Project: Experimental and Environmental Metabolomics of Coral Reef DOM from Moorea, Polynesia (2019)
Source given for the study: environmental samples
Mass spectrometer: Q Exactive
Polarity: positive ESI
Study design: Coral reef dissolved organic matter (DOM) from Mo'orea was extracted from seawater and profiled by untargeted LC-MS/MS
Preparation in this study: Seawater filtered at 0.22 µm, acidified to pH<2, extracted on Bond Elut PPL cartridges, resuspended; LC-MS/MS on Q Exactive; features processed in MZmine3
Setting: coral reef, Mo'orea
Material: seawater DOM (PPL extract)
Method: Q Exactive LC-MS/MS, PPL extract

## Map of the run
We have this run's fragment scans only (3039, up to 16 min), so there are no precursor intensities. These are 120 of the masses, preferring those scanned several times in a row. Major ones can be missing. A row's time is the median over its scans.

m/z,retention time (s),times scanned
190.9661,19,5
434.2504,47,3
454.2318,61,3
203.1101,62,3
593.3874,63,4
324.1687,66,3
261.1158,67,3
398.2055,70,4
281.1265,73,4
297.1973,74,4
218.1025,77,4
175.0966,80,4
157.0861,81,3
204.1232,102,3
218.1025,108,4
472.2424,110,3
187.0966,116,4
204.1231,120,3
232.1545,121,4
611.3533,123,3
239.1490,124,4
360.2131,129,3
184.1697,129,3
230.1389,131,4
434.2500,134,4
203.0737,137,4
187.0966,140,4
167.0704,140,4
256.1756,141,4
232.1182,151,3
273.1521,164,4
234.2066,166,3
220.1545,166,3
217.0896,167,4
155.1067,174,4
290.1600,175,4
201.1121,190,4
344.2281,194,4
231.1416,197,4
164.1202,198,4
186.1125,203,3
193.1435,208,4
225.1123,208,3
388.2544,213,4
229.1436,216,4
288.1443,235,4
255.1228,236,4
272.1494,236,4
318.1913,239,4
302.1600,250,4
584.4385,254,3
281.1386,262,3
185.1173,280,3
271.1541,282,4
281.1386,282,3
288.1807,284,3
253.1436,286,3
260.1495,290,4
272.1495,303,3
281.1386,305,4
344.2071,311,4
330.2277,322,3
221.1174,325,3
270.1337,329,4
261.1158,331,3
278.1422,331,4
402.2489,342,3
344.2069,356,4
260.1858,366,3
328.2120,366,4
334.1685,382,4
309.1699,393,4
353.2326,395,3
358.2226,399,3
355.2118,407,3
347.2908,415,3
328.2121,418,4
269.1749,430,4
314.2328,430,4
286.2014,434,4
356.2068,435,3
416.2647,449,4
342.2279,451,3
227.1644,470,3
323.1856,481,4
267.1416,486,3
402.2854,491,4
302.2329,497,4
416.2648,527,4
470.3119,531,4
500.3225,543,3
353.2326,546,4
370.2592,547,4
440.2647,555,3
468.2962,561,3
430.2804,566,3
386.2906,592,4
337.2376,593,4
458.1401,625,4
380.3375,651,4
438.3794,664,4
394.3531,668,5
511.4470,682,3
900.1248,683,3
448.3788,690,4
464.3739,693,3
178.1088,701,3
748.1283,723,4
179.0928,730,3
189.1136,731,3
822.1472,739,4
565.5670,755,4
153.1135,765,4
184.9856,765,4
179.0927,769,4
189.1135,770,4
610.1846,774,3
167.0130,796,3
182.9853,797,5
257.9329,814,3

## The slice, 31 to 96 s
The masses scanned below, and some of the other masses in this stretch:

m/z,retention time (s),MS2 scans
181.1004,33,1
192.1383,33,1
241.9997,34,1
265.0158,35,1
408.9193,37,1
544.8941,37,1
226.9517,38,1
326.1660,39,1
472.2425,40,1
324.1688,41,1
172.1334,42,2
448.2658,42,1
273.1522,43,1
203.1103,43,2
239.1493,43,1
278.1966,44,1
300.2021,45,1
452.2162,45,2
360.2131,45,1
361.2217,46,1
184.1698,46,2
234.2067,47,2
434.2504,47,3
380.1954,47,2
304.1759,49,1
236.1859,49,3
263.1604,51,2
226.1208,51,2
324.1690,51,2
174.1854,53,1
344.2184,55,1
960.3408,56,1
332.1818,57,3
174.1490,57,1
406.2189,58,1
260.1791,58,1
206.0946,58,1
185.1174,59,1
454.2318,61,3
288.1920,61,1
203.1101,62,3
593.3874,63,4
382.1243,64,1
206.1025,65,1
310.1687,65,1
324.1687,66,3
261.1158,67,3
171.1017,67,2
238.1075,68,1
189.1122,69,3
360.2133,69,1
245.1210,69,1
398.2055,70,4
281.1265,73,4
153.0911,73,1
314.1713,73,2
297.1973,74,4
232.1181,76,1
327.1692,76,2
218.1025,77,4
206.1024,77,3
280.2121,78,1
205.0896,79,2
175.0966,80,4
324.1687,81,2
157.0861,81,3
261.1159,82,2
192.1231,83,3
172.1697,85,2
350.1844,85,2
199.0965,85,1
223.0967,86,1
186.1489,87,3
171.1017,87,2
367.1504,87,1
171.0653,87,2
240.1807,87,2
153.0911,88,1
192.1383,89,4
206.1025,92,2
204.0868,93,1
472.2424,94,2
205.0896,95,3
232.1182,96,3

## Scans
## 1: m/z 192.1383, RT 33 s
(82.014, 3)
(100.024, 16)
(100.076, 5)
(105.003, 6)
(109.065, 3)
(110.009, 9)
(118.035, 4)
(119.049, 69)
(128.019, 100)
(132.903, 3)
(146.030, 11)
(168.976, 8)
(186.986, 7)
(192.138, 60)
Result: The ion is C12H18NO+.

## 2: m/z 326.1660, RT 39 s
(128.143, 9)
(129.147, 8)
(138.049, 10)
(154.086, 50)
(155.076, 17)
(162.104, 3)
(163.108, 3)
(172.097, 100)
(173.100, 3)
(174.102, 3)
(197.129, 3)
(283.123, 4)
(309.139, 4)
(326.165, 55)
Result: Unknown.

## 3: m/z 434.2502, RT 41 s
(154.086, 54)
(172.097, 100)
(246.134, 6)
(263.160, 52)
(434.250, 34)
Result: Formula candidates: C19H36N3O8+, score 0.65. Under C19H36N3O8+: peaks explained: 263.160 C11H23N2O5+, 246.134 C11H20NO5+, 172.097 C8H14NO3+, 154.086 C8H12NO2+.

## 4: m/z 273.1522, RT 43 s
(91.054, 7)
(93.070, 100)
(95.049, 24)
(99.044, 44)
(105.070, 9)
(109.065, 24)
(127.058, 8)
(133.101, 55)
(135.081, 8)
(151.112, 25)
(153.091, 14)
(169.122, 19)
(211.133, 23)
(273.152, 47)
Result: Ion formula probably C14H25O3S+. (p = 0.76).
Peak assignments:
m/z 91.054 C7H7+
m/z 93.070 C7H9+
m/z 95.049 C6H7O+
m/z 99.044 C5H7O2+
m/z 105.070 C8H9+
m/z 109.065 C7H9O+
m/z 127.058 C7H11S+
m/z 151.112 C10H15O+
m/z 153.091 C9H13O2+
m/z 169.122 C10H17O2+
m/z 211.133 C12H19O3+ loss of C2H6S
m/z 273.152 precursor

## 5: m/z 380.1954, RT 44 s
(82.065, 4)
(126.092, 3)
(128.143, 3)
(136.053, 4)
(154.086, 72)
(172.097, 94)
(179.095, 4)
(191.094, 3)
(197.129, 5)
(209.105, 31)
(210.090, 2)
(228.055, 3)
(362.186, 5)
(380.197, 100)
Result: Low-mass fragments fit 172.097 C8H14NO3+, 154.086 C8H12NO2+.

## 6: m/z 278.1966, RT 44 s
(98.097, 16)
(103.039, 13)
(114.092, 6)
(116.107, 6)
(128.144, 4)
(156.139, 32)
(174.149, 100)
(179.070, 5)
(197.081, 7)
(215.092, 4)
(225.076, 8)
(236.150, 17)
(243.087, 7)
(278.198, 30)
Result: Likely formula C13H27NO5 ([M+H]+, ion C13H28NO5+). (p = 0.86).
Peak assignments:
m/z 98.097 C6H12N+
m/z 103.039 C4H7O3+
m/z 114.092 C6H12NO+
m/z 116.107 C6H14NO+
m/z 156.139 C9H18NO+
m/z 174.149 C9H20NO2+
m/z 236.150 C10H22NO5+ loss of C3H6
m/z 278.198 precursor

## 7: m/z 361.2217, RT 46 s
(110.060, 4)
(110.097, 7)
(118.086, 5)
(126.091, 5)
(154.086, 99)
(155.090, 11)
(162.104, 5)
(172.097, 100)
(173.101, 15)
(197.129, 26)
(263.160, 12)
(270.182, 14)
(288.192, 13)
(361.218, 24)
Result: Low-mass fragments fit 172.097 C8H14NO3+, 154.086 C8H12NO2+, 110.097 C7H12N+.

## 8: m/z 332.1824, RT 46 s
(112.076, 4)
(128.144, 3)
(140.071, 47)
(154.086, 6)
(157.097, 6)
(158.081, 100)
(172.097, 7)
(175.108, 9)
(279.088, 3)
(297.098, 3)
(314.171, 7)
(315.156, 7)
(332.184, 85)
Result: Formula candidates: C14H26N3O6+, score 0.84. Top candidate: [M+H]+ of C14H25N3O6. Under C14H26N3O6+: peaks explained: 315.156 C14H23N2O6+, 314.171 C14H24N3O5+, 175.108 C7H15N2O3+, 172.097 C8H14NO3+, 158.081 C7H12NO3+, 157.097 C7H13N2O2+, 154.086 C8H12NO2+, 140.071 C7H10NO2+, 112.076 C6H10NO+.

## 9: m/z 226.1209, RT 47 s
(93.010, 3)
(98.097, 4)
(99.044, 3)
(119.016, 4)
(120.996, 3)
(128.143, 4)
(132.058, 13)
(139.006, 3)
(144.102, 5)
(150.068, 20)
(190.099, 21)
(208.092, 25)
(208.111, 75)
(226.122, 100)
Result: Precursor loses H2O to 208.111, 2 H2O to 190.099. Low-mass fragments fit 98.097 C6H12N+.

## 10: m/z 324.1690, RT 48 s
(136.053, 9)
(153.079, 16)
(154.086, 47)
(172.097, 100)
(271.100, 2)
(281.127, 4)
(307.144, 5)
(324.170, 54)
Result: Low-mass fragments fit 172.097 C8H14NO3+, 154.086 C8H12NO2+.

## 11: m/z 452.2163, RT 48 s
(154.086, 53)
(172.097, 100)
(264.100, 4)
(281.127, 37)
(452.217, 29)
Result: Low-mass fragments fit 172.097 C8H14NO3+, 154.086 C8H12NO2+.

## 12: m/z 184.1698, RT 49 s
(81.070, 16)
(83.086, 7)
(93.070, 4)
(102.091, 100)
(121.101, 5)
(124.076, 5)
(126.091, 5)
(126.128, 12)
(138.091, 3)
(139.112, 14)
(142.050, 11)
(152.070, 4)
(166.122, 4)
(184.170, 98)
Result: Likely formula C11H21NO ([M+H]+, ion C11H22NO+). (p = 0.82).
Peak assignments:
m/z 81.070 C6H9+
m/z 83.086 C6H11+
m/z 102.091 C5H12NO+ loss of C6H10
m/z 126.091 C7H12NO+ loss of C4H10
m/z 126.128 C8H16N+ loss of C3H6O
m/z 139.112 C9H15O+ loss of C2H7N
m/z 184.170 precursor

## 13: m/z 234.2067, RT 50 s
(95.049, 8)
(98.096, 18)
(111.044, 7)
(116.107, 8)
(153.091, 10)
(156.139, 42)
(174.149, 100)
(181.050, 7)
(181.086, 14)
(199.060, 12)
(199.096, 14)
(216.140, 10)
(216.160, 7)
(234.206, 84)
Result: Likely formula C12H27NO3 ([M+H]+, ion C12H28NO3+). This scan alone may not settle the call. (p = 0.82).
Peak assignments:
m/z 95.049 C6H7O+
m/z 98.096 C6H12N+
m/z 116.107 C6H14NO+
m/z 156.139 C9H18NO+
m/z 174.149 C9H20NO2+ loss of C3H8O
m/z 234.206 precursor

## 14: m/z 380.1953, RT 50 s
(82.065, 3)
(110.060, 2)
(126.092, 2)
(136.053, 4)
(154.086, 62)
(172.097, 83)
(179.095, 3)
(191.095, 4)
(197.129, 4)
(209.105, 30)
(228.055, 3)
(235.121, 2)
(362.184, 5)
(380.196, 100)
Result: Low-mass fragments fit 172.097 C8H14NO3+, 154.086 C8H12NO2+.

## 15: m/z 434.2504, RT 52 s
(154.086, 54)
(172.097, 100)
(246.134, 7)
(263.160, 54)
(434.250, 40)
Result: Formula candidates: C19H36N3O8+, score 0.30. Low-mass fragments fit 172.097 C8H14NO3+, 154.086 C8H12NO2+.

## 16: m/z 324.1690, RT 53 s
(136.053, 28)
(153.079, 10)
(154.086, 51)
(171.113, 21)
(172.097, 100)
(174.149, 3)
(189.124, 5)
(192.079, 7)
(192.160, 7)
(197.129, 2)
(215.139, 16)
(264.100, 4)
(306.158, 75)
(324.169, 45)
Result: Formula candidates: C13H27ClN3O4+, score 0.14. Precursor loses H2O to 306.158. Low-mass fragments fit 172.097 C8H14NO3+, 171.113 C8H15N2O2+, 154.086 C8H12NO2+.

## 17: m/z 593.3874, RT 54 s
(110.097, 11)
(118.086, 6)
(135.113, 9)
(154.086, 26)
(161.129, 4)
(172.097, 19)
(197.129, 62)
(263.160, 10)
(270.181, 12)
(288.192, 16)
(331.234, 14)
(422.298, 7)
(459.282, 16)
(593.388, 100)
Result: Formula candidates: C26H53N6O9+, score 0.16. Low-mass fragments fit 172.097 C8H14NO3+, 161.129 C7H17N2O2+, 154.086 C8H12NO2+, 135.113 C5H15N2O2+, 118.086 C5H12NO2+, 110.097 C7H12N+.

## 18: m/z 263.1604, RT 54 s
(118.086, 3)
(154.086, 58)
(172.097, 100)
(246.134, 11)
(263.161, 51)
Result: The ion is C11H23N2O5+. (p = 0.99).
Peak assignments:
m/z 154.086 C8H12NO2+
m/z 172.097 C8H14NO3+ loss of C3H9NO2
m/z 246.134 C11H20NO5+ loss of NH3
m/z 263.161 precursor

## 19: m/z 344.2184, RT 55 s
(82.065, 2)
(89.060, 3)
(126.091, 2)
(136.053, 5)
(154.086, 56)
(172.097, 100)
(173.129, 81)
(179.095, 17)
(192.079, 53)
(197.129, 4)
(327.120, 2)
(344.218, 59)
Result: Ion formula probably C16H30N3O5+. This scan alone may not settle the call. (p = 0.81).
Peak assignments:
m/z 154.086 C8H12NO2+
m/z 172.097 C8H14NO3+
m/z 173.129 C8H17N2O2+
m/z 179.095 C10H13NO2+•
m/z 344.218 precursor

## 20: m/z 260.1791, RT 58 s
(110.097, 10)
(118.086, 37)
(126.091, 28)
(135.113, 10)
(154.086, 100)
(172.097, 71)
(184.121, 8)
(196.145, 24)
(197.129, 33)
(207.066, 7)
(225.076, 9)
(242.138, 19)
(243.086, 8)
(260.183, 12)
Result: Low-mass fragments fit 126.091 C7H12NO+, 110.097 C7H12N+.

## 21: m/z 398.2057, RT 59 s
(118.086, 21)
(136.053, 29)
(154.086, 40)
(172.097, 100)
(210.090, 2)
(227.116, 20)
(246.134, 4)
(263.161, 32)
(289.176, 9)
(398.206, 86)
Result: Low-mass fragments fit 172.097 C8H14NO3+, 154.086 C8H12NO2+, 118.086 C5H12NO2+.

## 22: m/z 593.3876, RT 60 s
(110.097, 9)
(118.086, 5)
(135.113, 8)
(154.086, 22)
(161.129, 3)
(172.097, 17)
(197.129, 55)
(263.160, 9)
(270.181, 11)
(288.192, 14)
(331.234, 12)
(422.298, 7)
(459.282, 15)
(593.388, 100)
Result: Formula candidates: C26H53N6O9+, score 0.20. Low-mass fragments fit 172.097 C8H14NO3+, 161.129 C7H17N2O2+, 154.086 C8H12NO2+, 135.113 C5H15N2O2+, 118.086 C5H12NO2+, 110.097 C7H12N+.

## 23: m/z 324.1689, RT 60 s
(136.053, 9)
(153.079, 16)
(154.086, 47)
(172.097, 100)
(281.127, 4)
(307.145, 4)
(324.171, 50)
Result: Formula candidates: C13H27ClN3O4+, score 0.15. Low-mass fragments fit 172.097 C8H14NO3+, 154.086 C8H12NO2+.

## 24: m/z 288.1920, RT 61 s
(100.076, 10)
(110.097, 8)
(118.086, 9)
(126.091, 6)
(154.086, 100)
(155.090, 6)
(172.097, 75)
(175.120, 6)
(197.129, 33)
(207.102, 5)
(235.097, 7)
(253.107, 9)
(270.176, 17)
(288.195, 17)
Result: The ion is C13H26N3O4+. (p = 0.95).
Peak assignments:
m/z 100.076 C5H10NO+
m/z 110.097 C7H12N+
m/z 118.086 C5H12NO2+
m/z 126.091 C7H12NO+
m/z 154.086 C8H12NO2+
m/z 172.097 C8H14NO3+
m/z 197.129 C10H17N2O2+ loss of C3H9NO2
m/z 288.195 precursor

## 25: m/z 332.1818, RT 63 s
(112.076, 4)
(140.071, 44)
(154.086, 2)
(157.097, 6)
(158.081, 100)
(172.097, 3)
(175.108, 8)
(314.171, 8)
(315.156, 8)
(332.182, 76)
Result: The ion is C14H26N3O6+. (p = 1.00).
Peak assignments:
m/z 140.071 C7H10NO2+
m/z 157.097 C7H13N2O2+
m/z 158.081 C7H12NO3+
m/z 175.108 C7H15N2O3+
m/z 314.171 C14H24N3O5+ loss of H2O
m/z 315.156 C14H23N2O6+ loss of NH3
m/z 332.182 precursor

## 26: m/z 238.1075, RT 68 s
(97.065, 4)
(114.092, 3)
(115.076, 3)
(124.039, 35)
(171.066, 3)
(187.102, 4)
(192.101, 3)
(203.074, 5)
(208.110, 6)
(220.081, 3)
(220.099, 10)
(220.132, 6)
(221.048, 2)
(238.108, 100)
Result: The ion is C12H16NO4+. (p = 0.97).
Peak assignments:
m/z 97.065 C6H9O+
m/z 114.092 C6H12NO+
m/z 115.076 C6H11O2+
m/z 124.039 C6H6NO2+
m/z 171.066 C8H11O4+ loss of C4H5N
m/z 238.108 precursor

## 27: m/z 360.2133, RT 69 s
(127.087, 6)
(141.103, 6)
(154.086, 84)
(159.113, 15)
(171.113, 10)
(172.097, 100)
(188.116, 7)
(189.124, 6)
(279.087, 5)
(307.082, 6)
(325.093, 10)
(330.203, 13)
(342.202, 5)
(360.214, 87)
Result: Ion formula probably C16H30N3O6+. (p = 0.81).
Peak assignments:
m/z 127.087 C6H11N2O+
m/z 141.103 C7H13N2O+
m/z 154.086 C8H12NO2+
m/z 159.113 C7H15N2O2+
m/z 171.113 C8H15N2O2+
m/z 172.097 C8H14NO3+
m/z 189.124 C8H17N2O3+
m/z 330.203 C15H28N3O5+ loss of CH2O
m/z 342.202 C16H28N3O5+ loss of H2O
m/z 360.214 precursor

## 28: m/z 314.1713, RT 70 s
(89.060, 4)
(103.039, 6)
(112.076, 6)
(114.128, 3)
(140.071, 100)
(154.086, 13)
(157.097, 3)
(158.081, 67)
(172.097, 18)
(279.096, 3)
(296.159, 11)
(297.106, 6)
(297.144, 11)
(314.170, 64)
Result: The ion is C14H24N3O5+. (p = 0.98).
Peak assignments:
m/z 89.060 C4H9O2+
m/z 103.039 C4H7O3+
m/z 112.076 C6H10NO+
m/z 140.071 C7H10NO2+
m/z 154.086 C8H12NO2+
m/z 158.081 C7H12NO3+
m/z 172.097 C8H14NO3+
m/z 297.144 C14H21N2O5+ loss of NH3
m/z 314.170 precursor

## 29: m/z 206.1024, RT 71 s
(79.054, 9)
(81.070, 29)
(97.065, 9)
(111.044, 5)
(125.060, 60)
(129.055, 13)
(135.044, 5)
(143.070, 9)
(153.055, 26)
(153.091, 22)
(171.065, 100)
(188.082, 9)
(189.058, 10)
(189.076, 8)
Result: Precursor loses H2O + NH3 to 171.065. Low-mass fragments fit 153.091 C9H13O2+, 143.070 C7H11O3+, 129.055 C6H9O3+, 97.065 C6H9O+.

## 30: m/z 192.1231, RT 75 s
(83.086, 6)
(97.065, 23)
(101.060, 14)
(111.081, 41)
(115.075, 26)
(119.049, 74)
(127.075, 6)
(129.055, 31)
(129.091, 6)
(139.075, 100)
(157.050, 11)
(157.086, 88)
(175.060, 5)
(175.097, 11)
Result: Likely formula C8H14O4 ([M+NH4]+, ion C8H18NO4+). (p = 0.96).
Peak assignments:
m/z 83.086 C6H11+
m/z 97.065 C6H9O+
m/z 101.060 C5H9O2+ loss of C3H9NO2
m/z 111.081 C7H11O+
m/z 115.075 C6H11O2+ loss of C2H7NO2
m/z 127.075 C7H11O2+
m/z 129.055 C6H9O3+
m/z 129.091 C7H13O2+ loss of CH5NO2
m/z 139.075 C8H11O2+ loss of 2 H2O + NH3
m/z 157.086 C8H13O3+ loss of H2O + NH3
m/z 175.097 C8H15O4+ loss of NH3

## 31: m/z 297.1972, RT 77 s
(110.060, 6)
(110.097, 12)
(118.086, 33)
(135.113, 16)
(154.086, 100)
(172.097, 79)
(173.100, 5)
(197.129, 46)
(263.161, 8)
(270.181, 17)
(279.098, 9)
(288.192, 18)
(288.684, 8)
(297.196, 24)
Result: Low-mass fragments fit 135.113 C5H15N2O2+, 118.086 C5H12NO2+, 110.097 C7H12N+, 110.060 C6H8NO+.

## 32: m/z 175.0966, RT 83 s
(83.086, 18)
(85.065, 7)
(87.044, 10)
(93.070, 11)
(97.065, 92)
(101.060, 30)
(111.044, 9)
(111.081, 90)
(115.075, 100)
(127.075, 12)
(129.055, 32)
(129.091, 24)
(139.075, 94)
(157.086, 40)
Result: Comes out with scan 30, and together they fit one molecule, C8H14O4, as [M+NH4]+ there and [M+H]+ here. The ion is then C8H15O4+.
Peak assignments:
m/z 83.086 C6H11+ loss of C2H4O4
m/z 85.065 C5H9O+ loss of C3H6O3
m/z 87.044 C4H7O2+ loss of C4H8O2
m/z 93.070 C7H9+
m/z 97.065 C6H9O+ loss of C2H6O3
m/z 101.060 C5H9O2+ loss of C3H6O2
m/z 111.044 C6H7O2+
m/z 111.081 C7H11O+ loss of CH2O2 + H2O
m/z 115.075 C6H11O2+ loss of C2H4O2
m/z 127.075 C7H11O2+ loss of CH4O2
m/z 129.055 C6H9O3+ loss of C2H6O
m/z 129.091 C7H13O2+ loss of CH2O2
m/z 139.075 C8H11O2+ loss of 2 H2O
m/z 157.086 C8H13O3+ loss of H2O

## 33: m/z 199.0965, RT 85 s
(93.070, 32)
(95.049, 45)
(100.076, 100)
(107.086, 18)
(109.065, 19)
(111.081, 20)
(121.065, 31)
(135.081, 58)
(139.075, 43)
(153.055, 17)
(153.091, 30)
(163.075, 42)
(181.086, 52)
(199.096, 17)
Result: The ion is C10H15O4+. (p = 1.00).
Peak assignments:
m/z 93.070 C7H9+
m/z 95.049 C6H7O+
m/z 107.086 C8H11+ loss of C2H4O4
m/z 109.065 C7H9O+ loss of C3H6O3
m/z 111.081 C7H11O+ loss of C3H4O3
m/z 121.065 C8H9O+ loss of C2H6O3
m/z 139.075 C8H11O2+ loss of C2H4O2
m/z 153.055 C8H9O3+ loss of C2H6O
m/z 153.091 C9H13O2+ loss of CH2O2
m/z 163.075 C10H11O2+ loss of 2 H2O
m/z 181.086 C10H13O3+ loss of H2O
m/z 199.096 precursor

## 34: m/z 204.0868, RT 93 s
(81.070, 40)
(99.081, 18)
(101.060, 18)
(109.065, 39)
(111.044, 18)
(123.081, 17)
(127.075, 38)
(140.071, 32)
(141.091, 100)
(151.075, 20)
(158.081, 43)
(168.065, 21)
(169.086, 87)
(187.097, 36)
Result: The ion is C8H14NO5+. (p = 1.00).
Peak assignments:
m/z 81.070 C6H9+
m/z 99.081 C6H11O+
m/z 101.060 C5H9O2+
m/z 109.065 C7H9O+ loss of CH5NO4
m/z 111.044 C6H7O2+ loss of C2H7NO3
m/z 127.075 C7H11O2+ loss of CH3NO3
m/z 140.071 C7H10NO2+ loss of CH2O2 + H2O
m/z 158.081 C7H12NO3+ loss of CH2O2
m/z 168.065 C8H10NO3+ loss of 2 H2O

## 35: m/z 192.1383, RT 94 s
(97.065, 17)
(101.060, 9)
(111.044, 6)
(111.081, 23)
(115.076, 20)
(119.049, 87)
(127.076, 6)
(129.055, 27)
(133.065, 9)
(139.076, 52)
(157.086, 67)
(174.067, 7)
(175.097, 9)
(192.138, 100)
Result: The ion is C12H18NO+.

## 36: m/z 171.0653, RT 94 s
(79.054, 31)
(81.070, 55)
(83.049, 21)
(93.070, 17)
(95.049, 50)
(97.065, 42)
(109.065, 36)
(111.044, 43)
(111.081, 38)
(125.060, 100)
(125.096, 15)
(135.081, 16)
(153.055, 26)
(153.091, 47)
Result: The ion is C8H11O4+. (p = 1.00).
Peak assignments:
m/z 79.054 C6H7+ loss of C2H4O4
m/z 81.070 C6H9+ loss of C2H2O4
m/z 83.049 C5H7O+ loss of C3H4O3
m/z 93.070 C7H9+ loss of CH2O4
m/z 95.049 C6H7O+ loss of C2H4O3
m/z 97.065 C6H9O+ loss of C2H2O3
m/z 109.065 C7H9O+ loss of CH2O3
m/z 111.044 C6H7O2+ loss of C2H4O2
m/z 125.060 C7H9O2+ loss of CH2O2
m/z 153.055 C8H9O3+ loss of H2O

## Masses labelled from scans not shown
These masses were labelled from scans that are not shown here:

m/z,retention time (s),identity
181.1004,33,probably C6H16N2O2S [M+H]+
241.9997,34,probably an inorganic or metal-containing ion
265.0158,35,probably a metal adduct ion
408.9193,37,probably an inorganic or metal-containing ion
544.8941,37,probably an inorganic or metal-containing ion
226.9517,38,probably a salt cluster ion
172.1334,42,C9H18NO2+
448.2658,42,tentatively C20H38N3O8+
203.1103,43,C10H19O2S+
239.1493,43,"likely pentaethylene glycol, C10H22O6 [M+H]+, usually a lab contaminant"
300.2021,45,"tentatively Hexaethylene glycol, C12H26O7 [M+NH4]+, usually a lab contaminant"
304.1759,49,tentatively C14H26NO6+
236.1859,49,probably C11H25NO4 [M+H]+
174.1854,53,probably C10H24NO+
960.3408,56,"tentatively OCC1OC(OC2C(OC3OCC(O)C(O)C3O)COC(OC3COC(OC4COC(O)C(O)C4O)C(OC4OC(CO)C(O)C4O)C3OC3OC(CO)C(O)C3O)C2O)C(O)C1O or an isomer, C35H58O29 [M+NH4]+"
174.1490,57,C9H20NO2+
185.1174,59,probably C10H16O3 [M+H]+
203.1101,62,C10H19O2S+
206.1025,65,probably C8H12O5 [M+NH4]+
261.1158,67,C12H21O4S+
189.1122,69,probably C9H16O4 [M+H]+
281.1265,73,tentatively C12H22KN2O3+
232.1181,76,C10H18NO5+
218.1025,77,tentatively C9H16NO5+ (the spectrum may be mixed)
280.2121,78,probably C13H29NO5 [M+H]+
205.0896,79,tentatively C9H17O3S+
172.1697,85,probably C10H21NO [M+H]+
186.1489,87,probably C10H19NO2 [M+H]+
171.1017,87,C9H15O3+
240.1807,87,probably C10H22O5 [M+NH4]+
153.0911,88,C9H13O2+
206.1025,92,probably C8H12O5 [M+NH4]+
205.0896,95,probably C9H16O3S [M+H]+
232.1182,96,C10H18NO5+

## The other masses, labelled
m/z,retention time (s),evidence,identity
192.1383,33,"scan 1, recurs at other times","probably C12H18NO+ (perhaps background, or a peak's tail)"
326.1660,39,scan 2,unknown
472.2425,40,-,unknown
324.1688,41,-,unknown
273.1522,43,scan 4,tentatively C14H25O3S+
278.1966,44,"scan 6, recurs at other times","probably C13H27NO5 [M+H]+ (perhaps background, or a peak's tail)"
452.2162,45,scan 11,unknown
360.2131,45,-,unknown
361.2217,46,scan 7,unknown
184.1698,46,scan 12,probably C11H21NO [M+H]+
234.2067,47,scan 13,probably C12H27NO3 [M+H]+
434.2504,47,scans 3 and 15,unknown
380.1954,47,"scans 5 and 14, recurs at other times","unknown (perhaps background, or a peak's tail)"
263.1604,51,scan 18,C11H23N2O5+
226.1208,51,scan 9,unknown
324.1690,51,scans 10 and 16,unknown
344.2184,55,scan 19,tentatively C16H30N3O5+
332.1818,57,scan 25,C14H26N3O6+
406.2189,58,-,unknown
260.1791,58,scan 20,unknown
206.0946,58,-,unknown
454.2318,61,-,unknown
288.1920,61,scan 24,C13H26N3O4+
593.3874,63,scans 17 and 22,unknown
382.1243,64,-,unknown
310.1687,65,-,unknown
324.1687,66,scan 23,unknown
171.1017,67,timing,probably [M+H-H2O]+ of the molecule that gives 189.1122 (C9H16O4)
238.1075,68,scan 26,C12H16NO4+
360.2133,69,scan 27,tentatively C16H30N3O6+
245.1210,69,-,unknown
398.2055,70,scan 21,unknown
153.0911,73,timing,probably [M+H-2H2O]+ of the molecule that gives 189.1122 (C9H16O4)
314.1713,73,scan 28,C14H24N3O5+
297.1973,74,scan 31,unknown
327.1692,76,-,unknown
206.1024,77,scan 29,unknown
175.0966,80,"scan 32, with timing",probably [M+H]+ of the molecule that gives 192.1231 (C8H14O4)
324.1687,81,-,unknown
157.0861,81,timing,probably [M+H-H2O]+ of the molecule that gives 192.1231 (C8H14O4)
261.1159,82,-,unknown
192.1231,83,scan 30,probably C8H14O4 [M+NH4]+
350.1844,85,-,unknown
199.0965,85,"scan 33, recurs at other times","C10H15O4+ (perhaps background, or a peak's tail)"
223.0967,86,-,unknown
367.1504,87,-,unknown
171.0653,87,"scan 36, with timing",probably [M+H-H2O]+ of the molecule that gives 206.1025 (C8H12O5)
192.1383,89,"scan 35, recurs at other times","probably C12H18NO+ (perhaps background, or a peak's tail)"
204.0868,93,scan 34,C8H14NO5+
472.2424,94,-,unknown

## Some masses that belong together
- At 69 s, 3 masses probably come from one molecule, C9H16O4: 189.1122 [M+H]+, 171.1017 [M+H-H2O]+ and 153.0911 [M+H-2H2O]+.
- At 83 s, 3 masses probably come from one molecule, C8H14O4: 192.1231 [M+NH4]+, 175.0966 [M+H]+ and 157.0861 [M+H-H2O]+.
- At 92 s, 2 masses probably come from one molecule, C8H12O5: 206.1025 [M+NH4]+ and 171.0653 [M+H-H2O]+.